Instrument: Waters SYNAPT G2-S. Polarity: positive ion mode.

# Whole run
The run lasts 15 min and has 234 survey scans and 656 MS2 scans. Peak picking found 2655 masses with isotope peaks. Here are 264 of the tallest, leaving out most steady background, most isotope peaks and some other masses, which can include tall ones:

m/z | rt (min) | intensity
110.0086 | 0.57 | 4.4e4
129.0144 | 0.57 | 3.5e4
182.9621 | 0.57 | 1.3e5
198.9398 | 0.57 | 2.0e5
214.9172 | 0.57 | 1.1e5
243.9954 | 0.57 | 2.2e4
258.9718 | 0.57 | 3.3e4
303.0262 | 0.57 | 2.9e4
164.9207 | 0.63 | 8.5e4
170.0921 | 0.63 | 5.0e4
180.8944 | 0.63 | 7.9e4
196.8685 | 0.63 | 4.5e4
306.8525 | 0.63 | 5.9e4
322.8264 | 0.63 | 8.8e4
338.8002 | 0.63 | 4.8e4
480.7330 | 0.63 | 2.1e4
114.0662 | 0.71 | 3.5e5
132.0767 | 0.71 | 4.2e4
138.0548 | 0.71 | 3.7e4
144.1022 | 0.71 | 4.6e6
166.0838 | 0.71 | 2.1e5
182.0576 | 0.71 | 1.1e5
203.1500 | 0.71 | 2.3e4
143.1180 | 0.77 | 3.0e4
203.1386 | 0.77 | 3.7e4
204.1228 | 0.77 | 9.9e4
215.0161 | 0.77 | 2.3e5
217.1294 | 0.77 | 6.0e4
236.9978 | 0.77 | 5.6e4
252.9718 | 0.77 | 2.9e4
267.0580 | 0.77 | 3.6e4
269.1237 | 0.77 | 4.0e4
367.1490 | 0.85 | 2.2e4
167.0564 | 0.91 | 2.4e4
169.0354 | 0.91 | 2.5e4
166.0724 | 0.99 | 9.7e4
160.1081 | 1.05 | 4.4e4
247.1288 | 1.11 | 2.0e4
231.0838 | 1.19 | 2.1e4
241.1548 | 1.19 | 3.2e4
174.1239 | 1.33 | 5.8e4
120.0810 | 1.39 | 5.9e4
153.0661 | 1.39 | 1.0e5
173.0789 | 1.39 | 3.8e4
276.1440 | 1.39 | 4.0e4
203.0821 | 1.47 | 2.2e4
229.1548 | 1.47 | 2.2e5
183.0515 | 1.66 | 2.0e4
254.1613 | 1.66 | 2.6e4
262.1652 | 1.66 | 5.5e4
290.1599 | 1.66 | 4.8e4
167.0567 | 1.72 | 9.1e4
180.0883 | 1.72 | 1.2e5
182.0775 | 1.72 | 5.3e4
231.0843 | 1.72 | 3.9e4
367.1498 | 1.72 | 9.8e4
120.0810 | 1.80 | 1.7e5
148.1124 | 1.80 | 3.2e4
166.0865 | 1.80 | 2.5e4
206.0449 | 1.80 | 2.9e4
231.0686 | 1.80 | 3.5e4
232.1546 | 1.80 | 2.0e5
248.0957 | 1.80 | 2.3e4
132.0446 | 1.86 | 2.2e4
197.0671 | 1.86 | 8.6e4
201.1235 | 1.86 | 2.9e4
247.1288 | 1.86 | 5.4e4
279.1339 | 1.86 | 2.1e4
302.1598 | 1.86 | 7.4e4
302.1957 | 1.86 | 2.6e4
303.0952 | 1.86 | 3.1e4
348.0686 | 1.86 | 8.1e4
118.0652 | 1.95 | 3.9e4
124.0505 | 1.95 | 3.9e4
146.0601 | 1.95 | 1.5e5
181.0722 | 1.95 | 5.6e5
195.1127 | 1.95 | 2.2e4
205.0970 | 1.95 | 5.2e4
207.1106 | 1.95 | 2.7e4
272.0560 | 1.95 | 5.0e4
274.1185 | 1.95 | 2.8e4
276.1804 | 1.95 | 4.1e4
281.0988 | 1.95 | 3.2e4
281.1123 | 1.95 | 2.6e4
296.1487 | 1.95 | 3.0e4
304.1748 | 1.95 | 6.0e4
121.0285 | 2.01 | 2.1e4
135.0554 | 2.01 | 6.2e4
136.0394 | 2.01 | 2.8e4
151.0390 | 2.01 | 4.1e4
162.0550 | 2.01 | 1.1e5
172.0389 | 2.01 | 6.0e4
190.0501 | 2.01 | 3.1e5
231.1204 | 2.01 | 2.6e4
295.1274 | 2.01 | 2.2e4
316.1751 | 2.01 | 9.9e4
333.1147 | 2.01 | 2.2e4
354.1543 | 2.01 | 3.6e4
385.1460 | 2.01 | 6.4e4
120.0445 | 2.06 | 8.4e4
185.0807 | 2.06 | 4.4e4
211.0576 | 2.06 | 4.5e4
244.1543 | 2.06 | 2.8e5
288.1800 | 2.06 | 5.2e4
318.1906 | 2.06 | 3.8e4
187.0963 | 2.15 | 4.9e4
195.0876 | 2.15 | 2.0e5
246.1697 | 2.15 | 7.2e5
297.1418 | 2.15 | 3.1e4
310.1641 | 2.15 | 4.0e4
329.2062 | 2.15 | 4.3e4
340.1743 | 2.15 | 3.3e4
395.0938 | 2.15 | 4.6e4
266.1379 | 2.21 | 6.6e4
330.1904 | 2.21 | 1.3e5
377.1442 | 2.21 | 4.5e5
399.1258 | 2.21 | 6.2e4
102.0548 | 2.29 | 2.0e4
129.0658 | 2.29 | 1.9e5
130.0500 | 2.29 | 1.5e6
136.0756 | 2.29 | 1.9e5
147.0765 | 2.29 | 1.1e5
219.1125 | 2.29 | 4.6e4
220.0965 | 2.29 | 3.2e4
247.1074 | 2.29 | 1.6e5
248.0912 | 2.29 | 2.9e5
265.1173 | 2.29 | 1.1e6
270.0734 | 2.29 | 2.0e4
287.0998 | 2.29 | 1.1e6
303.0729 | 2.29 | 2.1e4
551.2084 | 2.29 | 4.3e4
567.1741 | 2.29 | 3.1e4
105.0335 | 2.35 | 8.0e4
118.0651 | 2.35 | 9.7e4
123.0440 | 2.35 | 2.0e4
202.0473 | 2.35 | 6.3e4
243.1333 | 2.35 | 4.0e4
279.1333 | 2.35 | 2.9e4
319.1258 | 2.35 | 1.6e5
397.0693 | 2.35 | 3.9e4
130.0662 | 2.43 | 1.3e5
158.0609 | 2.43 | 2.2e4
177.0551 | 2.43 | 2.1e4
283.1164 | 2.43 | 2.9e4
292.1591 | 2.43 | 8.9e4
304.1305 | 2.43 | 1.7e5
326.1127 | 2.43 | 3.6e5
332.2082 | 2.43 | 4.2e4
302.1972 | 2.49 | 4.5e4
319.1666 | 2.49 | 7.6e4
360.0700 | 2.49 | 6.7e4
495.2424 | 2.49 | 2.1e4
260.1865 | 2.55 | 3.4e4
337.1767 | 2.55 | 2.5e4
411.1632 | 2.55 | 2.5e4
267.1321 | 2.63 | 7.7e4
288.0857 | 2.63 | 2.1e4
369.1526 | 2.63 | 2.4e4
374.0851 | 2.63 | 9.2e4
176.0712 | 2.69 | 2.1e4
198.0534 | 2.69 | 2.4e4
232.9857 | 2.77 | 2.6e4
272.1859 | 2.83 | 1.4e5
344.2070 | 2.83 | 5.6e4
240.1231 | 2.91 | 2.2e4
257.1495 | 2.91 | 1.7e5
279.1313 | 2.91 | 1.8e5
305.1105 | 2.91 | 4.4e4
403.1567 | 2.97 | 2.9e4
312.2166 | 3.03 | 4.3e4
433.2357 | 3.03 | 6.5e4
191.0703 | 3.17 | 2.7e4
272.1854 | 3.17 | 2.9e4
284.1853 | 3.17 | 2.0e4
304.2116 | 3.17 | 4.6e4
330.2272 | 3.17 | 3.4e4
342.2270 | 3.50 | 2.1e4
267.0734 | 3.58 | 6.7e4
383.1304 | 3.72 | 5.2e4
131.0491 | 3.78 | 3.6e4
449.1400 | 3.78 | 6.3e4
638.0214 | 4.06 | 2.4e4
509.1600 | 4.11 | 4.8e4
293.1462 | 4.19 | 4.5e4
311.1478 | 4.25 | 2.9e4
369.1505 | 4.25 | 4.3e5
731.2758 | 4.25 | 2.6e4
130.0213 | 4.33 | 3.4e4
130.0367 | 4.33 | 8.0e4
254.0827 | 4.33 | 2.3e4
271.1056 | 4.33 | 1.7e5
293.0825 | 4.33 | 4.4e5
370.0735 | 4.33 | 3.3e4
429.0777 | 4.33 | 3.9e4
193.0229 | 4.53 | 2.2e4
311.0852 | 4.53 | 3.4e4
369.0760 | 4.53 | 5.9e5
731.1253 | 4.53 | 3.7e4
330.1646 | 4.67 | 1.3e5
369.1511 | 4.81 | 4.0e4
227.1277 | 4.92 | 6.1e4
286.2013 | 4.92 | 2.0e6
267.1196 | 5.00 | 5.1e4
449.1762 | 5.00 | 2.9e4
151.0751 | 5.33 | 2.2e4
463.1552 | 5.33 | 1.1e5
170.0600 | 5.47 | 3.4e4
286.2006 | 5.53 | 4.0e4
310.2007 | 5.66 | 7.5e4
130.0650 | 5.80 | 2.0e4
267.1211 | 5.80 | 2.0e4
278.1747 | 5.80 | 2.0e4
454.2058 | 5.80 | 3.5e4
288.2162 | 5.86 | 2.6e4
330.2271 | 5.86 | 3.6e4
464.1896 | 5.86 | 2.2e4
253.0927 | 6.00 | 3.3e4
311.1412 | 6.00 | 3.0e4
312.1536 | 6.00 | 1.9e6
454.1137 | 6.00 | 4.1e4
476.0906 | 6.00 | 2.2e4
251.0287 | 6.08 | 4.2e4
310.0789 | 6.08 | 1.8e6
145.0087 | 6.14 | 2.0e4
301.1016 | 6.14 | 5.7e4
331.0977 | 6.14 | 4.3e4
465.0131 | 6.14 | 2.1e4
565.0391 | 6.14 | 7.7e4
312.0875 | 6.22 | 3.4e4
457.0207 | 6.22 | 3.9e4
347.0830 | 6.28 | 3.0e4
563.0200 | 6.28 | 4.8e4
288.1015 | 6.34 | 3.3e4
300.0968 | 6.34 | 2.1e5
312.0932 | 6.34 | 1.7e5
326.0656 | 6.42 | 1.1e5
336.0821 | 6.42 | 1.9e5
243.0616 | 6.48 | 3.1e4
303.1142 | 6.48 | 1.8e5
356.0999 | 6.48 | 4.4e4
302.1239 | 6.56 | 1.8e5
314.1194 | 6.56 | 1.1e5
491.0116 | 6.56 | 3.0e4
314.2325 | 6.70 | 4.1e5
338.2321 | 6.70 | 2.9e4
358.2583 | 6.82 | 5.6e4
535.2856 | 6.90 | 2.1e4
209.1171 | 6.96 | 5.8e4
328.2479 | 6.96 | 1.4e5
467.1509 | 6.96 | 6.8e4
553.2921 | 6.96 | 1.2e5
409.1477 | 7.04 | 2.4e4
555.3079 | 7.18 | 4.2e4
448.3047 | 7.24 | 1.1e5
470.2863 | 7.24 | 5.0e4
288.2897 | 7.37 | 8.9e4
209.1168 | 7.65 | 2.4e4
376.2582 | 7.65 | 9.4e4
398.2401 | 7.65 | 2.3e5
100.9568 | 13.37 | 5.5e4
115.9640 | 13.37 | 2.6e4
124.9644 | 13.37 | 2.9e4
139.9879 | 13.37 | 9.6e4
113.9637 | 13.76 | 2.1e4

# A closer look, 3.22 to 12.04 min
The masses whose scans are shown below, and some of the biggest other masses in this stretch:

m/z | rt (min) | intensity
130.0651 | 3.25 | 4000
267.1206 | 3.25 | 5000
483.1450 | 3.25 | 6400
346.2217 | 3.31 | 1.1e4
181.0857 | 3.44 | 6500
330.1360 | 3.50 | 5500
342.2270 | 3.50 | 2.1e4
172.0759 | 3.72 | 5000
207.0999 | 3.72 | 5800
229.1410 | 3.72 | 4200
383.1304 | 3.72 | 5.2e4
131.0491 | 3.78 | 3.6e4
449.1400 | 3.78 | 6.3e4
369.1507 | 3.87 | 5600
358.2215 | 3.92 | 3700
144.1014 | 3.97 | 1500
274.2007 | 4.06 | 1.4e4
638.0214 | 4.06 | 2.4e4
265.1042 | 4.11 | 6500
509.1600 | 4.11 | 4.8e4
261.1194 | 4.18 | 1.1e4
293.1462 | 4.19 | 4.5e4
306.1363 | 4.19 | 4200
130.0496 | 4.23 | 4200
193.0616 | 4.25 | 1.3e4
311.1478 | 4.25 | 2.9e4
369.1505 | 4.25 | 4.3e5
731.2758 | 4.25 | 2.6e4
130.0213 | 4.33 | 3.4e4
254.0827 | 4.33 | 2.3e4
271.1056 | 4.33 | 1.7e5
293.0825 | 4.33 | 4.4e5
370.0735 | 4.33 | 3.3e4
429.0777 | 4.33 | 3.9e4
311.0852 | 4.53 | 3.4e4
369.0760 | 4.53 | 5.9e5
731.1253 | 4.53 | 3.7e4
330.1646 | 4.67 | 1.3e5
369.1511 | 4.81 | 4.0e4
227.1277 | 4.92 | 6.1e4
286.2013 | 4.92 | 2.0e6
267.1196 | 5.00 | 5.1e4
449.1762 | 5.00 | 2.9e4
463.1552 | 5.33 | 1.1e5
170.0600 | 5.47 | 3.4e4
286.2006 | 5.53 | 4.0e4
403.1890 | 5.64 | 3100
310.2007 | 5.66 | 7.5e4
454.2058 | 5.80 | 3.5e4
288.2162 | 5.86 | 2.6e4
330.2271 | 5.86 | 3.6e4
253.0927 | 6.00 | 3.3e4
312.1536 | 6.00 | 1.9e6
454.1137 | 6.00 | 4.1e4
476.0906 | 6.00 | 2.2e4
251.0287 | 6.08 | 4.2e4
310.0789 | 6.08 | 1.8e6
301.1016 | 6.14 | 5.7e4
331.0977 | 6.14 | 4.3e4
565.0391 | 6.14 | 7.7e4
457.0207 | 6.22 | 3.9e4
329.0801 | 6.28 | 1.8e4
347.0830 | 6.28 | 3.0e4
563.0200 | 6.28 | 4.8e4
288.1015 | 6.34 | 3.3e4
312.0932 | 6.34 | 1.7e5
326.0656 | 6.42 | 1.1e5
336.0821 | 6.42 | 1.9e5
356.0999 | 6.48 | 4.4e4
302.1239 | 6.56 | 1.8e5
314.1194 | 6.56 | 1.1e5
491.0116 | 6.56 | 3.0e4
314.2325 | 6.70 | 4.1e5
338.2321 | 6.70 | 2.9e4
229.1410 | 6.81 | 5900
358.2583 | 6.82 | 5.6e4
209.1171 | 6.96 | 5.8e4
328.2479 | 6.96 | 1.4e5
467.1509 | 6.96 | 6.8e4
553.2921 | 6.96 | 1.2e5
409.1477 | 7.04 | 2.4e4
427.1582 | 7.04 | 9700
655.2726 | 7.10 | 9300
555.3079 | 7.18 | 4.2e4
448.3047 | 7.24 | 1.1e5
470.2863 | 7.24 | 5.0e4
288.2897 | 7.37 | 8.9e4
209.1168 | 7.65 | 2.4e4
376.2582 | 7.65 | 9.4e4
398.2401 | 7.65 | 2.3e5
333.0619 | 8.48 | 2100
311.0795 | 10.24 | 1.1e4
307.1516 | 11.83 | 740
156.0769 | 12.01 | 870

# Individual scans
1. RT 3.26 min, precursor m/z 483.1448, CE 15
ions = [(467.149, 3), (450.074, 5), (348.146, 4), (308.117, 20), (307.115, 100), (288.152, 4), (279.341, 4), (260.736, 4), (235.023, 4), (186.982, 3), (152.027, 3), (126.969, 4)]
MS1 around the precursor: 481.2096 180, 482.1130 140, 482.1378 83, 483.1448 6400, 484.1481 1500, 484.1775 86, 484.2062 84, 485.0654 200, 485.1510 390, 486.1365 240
Best ion formula, uncertain: C20H28NaO12+. This scan alone may not settle the call.
Peak assignments: 307.115: C14H20NaO6+

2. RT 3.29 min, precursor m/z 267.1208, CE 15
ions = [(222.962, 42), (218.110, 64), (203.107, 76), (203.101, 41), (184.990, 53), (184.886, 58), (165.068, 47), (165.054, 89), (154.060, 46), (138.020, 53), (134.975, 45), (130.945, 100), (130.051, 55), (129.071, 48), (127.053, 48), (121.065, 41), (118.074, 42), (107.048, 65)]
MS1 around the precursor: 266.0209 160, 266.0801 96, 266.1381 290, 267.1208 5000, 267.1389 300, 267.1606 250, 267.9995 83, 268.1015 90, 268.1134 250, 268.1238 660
Best ion formula, uncertain: C14H19O5+. This scan alone may not settle the call. Much of the strong signal is not assigned to this ion.

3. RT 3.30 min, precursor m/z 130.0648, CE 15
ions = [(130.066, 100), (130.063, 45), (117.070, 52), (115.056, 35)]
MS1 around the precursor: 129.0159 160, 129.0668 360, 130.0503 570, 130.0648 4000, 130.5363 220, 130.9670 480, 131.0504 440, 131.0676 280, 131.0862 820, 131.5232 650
The ion is C9H8N+. May be an in-source fragment.

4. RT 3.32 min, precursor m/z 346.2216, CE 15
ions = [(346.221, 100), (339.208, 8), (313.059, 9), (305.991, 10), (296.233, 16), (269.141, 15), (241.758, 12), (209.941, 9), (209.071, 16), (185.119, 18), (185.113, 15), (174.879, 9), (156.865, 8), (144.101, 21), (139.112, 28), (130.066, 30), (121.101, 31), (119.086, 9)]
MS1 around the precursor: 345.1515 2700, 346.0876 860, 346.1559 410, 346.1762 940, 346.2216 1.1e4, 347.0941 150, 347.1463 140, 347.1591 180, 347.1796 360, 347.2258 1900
Best ion formula, uncertain: C17H32NO6+. This spectrum alone may not be enough to confirm it.

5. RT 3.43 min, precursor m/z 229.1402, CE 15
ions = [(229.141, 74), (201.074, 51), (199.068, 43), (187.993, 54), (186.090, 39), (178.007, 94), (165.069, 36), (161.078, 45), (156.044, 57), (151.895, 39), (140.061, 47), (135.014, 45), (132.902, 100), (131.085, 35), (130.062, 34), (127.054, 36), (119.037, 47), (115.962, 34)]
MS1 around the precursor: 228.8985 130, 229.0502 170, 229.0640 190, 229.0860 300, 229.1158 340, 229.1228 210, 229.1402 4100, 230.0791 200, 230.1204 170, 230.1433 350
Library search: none. No formula scored well. Mass differences fit C5H8 to 161.078.

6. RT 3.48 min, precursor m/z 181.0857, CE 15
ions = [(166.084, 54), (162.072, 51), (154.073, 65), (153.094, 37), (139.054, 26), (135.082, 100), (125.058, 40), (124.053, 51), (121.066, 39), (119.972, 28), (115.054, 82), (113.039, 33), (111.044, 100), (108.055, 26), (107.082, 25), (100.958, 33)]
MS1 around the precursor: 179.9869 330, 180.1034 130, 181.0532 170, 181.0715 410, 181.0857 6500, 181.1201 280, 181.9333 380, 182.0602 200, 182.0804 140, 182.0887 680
The ion is C10H13O3+.

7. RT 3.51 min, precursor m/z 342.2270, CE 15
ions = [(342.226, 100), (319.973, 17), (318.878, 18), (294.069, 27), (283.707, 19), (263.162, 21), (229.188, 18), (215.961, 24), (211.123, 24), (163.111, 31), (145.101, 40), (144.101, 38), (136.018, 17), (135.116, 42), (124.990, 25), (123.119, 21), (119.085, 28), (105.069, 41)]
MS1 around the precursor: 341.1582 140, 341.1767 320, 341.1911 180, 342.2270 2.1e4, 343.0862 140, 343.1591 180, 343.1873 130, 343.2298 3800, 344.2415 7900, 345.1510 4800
Best ion formula, uncertain: C18H32NO5+. This scan alone may not settle the call. Much of the strong signal is not assigned to this ion.

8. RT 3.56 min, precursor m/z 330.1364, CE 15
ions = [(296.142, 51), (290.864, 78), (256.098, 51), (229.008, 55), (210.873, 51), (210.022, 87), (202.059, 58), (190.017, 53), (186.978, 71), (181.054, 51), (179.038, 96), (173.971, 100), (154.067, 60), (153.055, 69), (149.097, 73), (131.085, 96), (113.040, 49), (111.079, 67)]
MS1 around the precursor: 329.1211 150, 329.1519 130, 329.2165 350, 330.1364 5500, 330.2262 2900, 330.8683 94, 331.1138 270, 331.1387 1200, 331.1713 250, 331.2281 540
The ion is C15H24NO5S+. This scan alone may not settle the call.

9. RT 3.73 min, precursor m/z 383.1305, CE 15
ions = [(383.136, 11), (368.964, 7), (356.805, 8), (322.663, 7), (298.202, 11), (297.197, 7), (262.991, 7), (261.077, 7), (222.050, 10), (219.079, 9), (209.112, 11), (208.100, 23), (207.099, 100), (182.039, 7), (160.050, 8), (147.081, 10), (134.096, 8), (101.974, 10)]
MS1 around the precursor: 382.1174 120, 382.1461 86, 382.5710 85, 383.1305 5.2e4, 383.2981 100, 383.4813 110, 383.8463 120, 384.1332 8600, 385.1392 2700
Ion C16H24NaO9+, likely [M+Na]+ of C16H24O9; structure open. This scan alone may not settle the call.
Peak assignments: 383.136: C16H24NaO9+ (precursor); 261.077: C14H13O5+; 207.099: C10H16NaO3+; 147.081: C10H11O+

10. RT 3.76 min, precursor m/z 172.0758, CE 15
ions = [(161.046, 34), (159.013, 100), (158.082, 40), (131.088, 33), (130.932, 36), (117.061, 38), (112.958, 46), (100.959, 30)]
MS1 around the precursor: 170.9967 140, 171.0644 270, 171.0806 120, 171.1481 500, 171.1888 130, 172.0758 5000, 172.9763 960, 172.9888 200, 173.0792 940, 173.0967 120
Best ion formula, uncertain: C11H10NO+. This scan alone may not settle the call. Much of the strong signal is not assigned to this ion.

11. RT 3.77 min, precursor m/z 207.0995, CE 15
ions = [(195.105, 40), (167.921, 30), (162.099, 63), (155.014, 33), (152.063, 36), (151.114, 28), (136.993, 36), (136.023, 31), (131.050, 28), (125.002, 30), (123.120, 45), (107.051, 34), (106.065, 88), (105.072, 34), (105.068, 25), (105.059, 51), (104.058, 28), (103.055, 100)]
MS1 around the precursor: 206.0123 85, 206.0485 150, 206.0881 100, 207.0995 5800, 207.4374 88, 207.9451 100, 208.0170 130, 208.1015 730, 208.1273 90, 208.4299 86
Comes out with scan 9, which has this ion among its fragments, so it may be a piece broken off in the ion source. Going by this scan only: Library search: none. No formula scored well.

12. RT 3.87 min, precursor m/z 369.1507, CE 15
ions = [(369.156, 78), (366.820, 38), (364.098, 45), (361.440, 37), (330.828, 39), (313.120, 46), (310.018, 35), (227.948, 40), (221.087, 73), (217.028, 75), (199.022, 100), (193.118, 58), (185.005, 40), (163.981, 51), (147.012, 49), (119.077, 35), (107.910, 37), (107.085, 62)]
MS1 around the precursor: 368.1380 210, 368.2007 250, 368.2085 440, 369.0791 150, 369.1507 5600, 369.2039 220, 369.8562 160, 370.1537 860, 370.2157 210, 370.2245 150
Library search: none. No formula scored well. Mass differences fit C6H8O6 to 193.118. Low-mass fragments fit 107.085 C8H11+.

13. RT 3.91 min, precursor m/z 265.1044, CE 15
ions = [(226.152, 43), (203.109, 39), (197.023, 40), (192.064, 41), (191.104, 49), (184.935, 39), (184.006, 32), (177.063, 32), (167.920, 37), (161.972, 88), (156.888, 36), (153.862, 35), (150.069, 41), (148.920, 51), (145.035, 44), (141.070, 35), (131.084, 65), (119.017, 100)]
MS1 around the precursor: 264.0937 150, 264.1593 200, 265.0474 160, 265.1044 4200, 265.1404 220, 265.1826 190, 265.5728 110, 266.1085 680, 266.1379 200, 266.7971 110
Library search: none. No formula scored well. Mass differences fit C2H2O3 to 191.104. Low-mass fragments fit 141.070 C11H9+.

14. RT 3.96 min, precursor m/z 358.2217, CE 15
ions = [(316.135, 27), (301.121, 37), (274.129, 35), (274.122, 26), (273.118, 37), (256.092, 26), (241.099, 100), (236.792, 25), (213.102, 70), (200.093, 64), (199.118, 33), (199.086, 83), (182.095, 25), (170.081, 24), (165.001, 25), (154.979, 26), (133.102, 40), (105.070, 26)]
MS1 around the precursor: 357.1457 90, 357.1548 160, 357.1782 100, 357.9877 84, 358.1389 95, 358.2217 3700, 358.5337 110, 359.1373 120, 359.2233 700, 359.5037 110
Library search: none. No formula scored well. Low-mass fragments fit 133.102 C10H13+, 105.070 C8H9+.

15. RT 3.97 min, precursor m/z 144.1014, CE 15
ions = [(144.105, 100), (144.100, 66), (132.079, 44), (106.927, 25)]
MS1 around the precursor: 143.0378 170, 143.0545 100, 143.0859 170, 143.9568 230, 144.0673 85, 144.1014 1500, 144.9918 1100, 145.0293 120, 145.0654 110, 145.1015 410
Best ion formula, uncertain: C7H14NO2+. This scan alone may not settle the call. The spectrum may be mixed.

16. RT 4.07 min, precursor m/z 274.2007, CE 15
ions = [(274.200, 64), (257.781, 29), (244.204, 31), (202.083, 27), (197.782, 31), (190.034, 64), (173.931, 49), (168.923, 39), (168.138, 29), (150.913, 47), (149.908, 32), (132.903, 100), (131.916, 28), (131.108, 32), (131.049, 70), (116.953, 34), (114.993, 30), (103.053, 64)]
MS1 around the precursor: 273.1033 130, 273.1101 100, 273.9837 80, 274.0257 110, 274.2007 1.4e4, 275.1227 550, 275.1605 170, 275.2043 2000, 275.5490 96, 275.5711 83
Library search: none. No formula scored well. Low-mass fragments fit 131.108 C7H15O2+.

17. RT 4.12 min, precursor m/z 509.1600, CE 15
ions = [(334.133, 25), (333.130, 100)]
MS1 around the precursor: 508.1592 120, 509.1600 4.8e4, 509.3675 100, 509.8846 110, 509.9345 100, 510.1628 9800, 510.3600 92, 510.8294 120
Best ion formula, uncertain: C22H30NaO12+.
Peak assignments: 333.130: C16H22NaO6+

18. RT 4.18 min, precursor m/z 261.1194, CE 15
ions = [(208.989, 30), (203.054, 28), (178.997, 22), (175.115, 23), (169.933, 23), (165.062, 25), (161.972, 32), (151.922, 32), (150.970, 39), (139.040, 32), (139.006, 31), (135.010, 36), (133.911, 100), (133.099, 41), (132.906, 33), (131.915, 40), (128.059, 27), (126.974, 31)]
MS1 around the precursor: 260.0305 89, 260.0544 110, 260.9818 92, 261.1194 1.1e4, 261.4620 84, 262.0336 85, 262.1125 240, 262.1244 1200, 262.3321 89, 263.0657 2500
Best ion formula, uncertain: C12H18N2NaO3+. Another ion of the same compound would help confirm this. Much of the strong signal is not assigned to this ion.

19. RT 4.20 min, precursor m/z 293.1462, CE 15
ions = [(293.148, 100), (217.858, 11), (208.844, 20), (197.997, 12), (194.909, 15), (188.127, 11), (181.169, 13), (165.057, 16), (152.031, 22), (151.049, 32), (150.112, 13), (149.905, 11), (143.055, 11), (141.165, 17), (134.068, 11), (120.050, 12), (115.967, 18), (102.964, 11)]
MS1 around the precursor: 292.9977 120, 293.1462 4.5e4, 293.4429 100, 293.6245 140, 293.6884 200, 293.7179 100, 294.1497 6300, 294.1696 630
Best ion formula, uncertain: C13H22N2NaO4+. This scan alone may not settle the call.

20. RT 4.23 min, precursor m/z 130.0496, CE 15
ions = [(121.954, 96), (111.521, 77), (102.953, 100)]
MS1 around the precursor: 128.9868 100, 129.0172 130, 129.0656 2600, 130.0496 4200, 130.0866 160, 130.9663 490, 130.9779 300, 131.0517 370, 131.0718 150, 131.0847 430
Best ion formula, uncertain: C5H8NO3+. May be an in-source fragment.

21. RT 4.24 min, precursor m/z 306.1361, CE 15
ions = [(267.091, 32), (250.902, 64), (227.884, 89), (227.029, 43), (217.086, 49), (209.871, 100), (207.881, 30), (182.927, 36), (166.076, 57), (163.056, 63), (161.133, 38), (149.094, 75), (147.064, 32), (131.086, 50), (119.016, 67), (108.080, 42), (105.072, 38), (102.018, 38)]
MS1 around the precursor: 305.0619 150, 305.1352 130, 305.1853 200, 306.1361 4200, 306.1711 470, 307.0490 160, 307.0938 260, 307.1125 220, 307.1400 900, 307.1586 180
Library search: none. No formula scored well. Low-mass fragments fit 161.133 C12H17+, 131.086 C10H11+, 102.018 C3H4NO3+.

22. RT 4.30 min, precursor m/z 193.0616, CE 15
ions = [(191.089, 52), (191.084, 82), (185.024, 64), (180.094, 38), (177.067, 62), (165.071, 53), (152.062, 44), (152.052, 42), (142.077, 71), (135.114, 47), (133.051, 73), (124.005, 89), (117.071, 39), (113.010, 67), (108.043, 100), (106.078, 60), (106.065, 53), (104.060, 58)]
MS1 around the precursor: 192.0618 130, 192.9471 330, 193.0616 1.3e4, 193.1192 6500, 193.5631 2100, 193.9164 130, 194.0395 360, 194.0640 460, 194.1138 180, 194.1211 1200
Best ion formula, uncertain: C12H10NaO+. Another ion of the same compound would help confirm this. Much of the strong signal is not assigned to this ion.

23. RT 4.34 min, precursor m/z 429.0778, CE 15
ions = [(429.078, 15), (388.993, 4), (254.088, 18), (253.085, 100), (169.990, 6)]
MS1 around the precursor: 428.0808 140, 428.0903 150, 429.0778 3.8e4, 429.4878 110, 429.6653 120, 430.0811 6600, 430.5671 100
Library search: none. Tentative formulas, best first: C17H21N2O7S2+ 0.08.

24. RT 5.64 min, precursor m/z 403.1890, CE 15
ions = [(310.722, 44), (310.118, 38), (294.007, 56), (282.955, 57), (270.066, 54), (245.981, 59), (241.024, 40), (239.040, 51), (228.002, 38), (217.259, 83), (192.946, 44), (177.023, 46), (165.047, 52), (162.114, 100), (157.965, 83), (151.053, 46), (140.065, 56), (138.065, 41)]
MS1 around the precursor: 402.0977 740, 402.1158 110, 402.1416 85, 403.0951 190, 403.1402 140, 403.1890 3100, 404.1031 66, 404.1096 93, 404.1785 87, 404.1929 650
Best ion formula, uncertain: C21H32KO5+. Another ion of the same compound would help confirm this. Much of the strong signal is not assigned to this ion.

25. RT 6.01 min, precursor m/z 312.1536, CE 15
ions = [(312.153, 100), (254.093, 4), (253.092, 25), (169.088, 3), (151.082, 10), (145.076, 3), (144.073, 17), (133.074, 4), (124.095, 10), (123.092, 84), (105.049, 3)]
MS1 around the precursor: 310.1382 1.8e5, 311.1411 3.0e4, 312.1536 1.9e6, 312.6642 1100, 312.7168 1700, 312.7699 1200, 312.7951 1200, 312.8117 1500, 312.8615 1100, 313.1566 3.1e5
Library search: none. Tentative formulas, best first: C18H22N3S+ 0.54. Low-mass fragments fit 123.092 C7H11N2+.

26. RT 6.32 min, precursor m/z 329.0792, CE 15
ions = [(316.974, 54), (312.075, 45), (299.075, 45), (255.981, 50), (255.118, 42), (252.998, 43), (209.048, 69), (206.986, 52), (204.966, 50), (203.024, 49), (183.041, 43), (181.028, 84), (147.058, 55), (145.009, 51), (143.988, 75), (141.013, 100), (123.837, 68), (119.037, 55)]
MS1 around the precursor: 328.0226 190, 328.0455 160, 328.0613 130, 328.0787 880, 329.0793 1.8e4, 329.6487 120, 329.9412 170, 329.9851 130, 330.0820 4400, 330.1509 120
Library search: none. Tentative formulas, best first: C13H17N2O6S+ 0.20.

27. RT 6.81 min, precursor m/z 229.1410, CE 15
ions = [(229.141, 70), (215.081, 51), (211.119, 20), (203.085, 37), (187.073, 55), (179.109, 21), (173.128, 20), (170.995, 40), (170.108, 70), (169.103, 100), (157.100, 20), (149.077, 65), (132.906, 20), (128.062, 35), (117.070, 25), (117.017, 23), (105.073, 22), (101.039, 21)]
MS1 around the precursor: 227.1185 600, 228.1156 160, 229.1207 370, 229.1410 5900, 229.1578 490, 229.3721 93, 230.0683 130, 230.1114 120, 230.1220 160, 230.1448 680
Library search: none. No formula scored well.

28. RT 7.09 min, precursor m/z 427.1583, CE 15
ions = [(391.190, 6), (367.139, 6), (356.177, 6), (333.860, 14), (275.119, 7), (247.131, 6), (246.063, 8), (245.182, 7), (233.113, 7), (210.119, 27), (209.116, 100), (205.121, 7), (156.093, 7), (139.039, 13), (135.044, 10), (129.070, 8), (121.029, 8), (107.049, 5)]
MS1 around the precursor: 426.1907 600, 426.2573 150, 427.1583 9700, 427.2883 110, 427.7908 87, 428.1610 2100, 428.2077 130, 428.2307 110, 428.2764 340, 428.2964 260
The ion is C20H27O10+. This scan alone may not settle the call.
Peak assignments: 367.139: C18H23O8+ (loss of C2H4O2); 247.131: C15H19O3+; 209.116: C12H17O3+; 205.121: C13H17O2+; 139.039: C7H7O3+; 135.044: C8H7O2+; 129.070: C10H9+; 121.029: C7H5O2+; 107.049: C7H7O+

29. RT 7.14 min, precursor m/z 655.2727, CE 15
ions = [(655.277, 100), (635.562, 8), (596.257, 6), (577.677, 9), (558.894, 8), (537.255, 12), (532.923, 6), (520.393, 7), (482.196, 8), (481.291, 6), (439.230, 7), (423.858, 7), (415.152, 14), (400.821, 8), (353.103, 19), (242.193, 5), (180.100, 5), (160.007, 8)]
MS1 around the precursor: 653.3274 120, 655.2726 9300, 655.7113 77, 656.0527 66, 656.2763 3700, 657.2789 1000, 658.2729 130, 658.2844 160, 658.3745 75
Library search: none. Tentative formulas, best first: C28H48O15P+ 0.30.

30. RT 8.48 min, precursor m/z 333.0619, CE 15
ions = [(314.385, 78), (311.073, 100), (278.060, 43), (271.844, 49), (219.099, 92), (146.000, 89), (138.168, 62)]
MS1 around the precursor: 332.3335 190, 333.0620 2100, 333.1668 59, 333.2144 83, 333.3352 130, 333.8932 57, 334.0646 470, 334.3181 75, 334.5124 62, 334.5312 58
The ion is C12H14N4NaO4S+. Another ion of the same compound would help confirm this. Much of the strong signal is not assigned to this ion.

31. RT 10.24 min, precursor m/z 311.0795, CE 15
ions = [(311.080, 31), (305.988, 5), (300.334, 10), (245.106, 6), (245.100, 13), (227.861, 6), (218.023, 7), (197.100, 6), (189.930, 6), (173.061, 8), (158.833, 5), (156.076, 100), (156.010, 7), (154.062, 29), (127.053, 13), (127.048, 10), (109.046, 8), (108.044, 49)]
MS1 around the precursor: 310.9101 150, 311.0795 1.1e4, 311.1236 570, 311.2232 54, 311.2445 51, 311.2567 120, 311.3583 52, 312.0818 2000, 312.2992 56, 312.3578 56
[M+H]+ of C12H14N4O4S; best candidate, uncertain: Sulfadimethoxine, COc1cc(NS(=O)(=O)c2ccc(N)cc2)nc(OC)n1.
Peak assignments: 311.080: C12H15N4O4S+ (precursor); 218.023: C6H8N3O4S+ (loss of C6H7N); 156.076: C6H10N3O2+; 154.062: C6H8N3O2+; 127.053: C10H7+; 108.044: C6H6NO+
Chance of each structure for C12H14N4O4S [M+H]+: Sulfadimethoxine, COc1cc(NS(=O)(=O)c2ccc(N)cc2)nc(OC)n1, p=0.61; sulphamoprine, COc1cc(OC)nc(NS(=O)(=O)c2ccc(N)cc2)n1, p=0.11; Sulfadoxine, COc1ncnc(NS(=O)(=O)c2ccc(N)cc2)c1OC, p=0.07; not listed, p=0.21

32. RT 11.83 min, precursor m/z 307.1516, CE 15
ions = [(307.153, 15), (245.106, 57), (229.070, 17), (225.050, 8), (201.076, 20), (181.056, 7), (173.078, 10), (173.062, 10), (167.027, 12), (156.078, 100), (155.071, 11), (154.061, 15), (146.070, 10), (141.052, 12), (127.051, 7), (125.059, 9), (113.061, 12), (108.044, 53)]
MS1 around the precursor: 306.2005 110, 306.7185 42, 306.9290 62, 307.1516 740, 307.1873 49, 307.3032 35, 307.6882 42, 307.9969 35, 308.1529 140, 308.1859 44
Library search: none. No formula scored well. Low-mass fragments fit 113.061 C6H9O2+.

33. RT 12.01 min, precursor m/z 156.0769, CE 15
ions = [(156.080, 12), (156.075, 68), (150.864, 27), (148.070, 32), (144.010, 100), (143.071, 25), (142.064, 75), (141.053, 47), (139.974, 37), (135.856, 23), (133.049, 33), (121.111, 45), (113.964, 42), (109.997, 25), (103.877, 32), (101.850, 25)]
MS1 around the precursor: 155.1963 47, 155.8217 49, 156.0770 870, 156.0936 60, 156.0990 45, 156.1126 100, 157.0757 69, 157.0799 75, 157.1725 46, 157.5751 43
Best ion formula, uncertain: C6H10N3O2+. This scan alone may not settle the call. Much of the strong signal is not assigned to this ion.

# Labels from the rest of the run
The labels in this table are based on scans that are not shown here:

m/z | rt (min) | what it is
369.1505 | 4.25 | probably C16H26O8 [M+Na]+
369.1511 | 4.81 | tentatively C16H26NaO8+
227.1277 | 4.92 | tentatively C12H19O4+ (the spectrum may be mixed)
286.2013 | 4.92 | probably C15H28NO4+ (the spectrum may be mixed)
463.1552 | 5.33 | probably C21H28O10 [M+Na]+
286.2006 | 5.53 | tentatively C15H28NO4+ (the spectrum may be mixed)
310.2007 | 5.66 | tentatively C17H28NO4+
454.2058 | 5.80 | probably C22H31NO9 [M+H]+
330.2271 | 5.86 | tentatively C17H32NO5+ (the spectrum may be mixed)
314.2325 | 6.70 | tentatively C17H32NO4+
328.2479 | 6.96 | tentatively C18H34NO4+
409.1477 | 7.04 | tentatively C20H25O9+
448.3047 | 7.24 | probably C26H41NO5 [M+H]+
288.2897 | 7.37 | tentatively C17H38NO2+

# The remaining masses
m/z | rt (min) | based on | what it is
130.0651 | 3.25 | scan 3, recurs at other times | probably C9H8N+ (perhaps background, or a peak's tail)
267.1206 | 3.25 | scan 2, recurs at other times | tentatively C14H19O5+ (the spectrum may be mixed) (perhaps background, or a peak's tail)
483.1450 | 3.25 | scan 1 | tentatively C20H28NaO12+
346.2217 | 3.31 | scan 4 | tentatively C17H32NO6+
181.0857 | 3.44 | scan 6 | probably C10H13O3+
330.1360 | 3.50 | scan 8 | probably C15H24NO5S+
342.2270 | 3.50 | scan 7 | tentatively C18H32NO5+ (the spectrum may be mixed)
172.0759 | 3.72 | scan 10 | tentatively C11H10NO+ (the spectrum may be mixed)
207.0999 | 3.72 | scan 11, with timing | probably an in-source fragment of the molecule that gives 383.1304 (C16H24O9)
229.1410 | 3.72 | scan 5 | unknown
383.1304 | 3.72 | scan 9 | probably C16H24O9 [M+Na]+
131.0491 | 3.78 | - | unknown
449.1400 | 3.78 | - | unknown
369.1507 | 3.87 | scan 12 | unknown
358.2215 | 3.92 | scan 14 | unknown
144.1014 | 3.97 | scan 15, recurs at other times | tentatively C7H14NO2+ (the spectrum may be mixed) (perhaps background, or a peak's tail)
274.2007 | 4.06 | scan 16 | unknown
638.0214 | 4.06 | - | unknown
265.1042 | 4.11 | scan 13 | unknown
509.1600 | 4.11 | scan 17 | tentatively C22H30NaO12+
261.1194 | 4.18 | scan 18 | tentatively C12H18N2NaO3+ (the spectrum may be mixed)
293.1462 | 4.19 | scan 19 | tentatively C13H22N2NaO4+
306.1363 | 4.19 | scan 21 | unknown
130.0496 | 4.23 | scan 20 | tentatively C5H8NO3+
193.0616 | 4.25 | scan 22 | tentatively C12H10NaO+ (the spectrum may be mixed)
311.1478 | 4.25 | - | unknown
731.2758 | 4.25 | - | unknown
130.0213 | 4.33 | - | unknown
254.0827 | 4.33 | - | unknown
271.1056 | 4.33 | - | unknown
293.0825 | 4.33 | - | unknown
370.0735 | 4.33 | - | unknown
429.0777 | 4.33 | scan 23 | unknown
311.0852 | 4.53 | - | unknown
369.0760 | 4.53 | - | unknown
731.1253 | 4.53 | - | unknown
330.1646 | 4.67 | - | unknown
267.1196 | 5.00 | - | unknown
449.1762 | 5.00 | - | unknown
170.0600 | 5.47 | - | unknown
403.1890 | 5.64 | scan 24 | tentatively C21H32KO5+ (the spectrum may be mixed)
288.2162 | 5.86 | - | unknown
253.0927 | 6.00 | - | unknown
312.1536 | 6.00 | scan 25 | unknown
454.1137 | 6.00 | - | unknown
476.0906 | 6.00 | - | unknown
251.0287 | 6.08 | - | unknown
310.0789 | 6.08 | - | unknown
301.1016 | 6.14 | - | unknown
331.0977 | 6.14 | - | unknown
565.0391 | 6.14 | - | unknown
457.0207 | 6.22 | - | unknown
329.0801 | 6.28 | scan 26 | unknown
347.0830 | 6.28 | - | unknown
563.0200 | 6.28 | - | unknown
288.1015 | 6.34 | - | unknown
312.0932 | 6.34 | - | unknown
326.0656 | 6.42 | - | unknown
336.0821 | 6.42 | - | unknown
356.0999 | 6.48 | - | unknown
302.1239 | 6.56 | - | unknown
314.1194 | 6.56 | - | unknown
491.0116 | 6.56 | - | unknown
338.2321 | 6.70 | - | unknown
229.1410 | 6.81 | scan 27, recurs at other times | unknown (perhaps background, or a peak's tail)
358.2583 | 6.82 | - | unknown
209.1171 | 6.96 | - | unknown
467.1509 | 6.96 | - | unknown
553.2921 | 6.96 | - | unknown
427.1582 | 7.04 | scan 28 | probably C20H27O10+
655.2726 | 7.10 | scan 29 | unknown
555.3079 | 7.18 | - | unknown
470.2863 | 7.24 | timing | probably [M+Na]+ of the molecule that gives 448.3047 (C26H41NO5)
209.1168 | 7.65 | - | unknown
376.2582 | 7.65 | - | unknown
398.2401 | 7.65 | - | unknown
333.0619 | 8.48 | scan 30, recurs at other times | probably C12H14N4NaO4S+ (the spectrum may be mixed) (perhaps background, or a peak's tail)
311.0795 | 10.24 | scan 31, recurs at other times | tentatively Sulfadimethoxine, C12H14N4O4S [M+H]+, often an added standard (perhaps background, or a peak's tail)
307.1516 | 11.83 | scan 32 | unknown
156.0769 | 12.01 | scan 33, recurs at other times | tentatively C6H10N3O2+ (the spectrum may be mixed) (perhaps background, or a peak's tail)

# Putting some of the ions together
- At 3.72 min, 2 masses probably come from one molecule, C16H24O9: 383.1304 [M+Na]+ and 207.0999 fragment.
- At 7.24 min, 2 masses probably come from one molecule, C26H41NO5: 448.3047 [M+H]+ and 470.2863 [M+Na]+.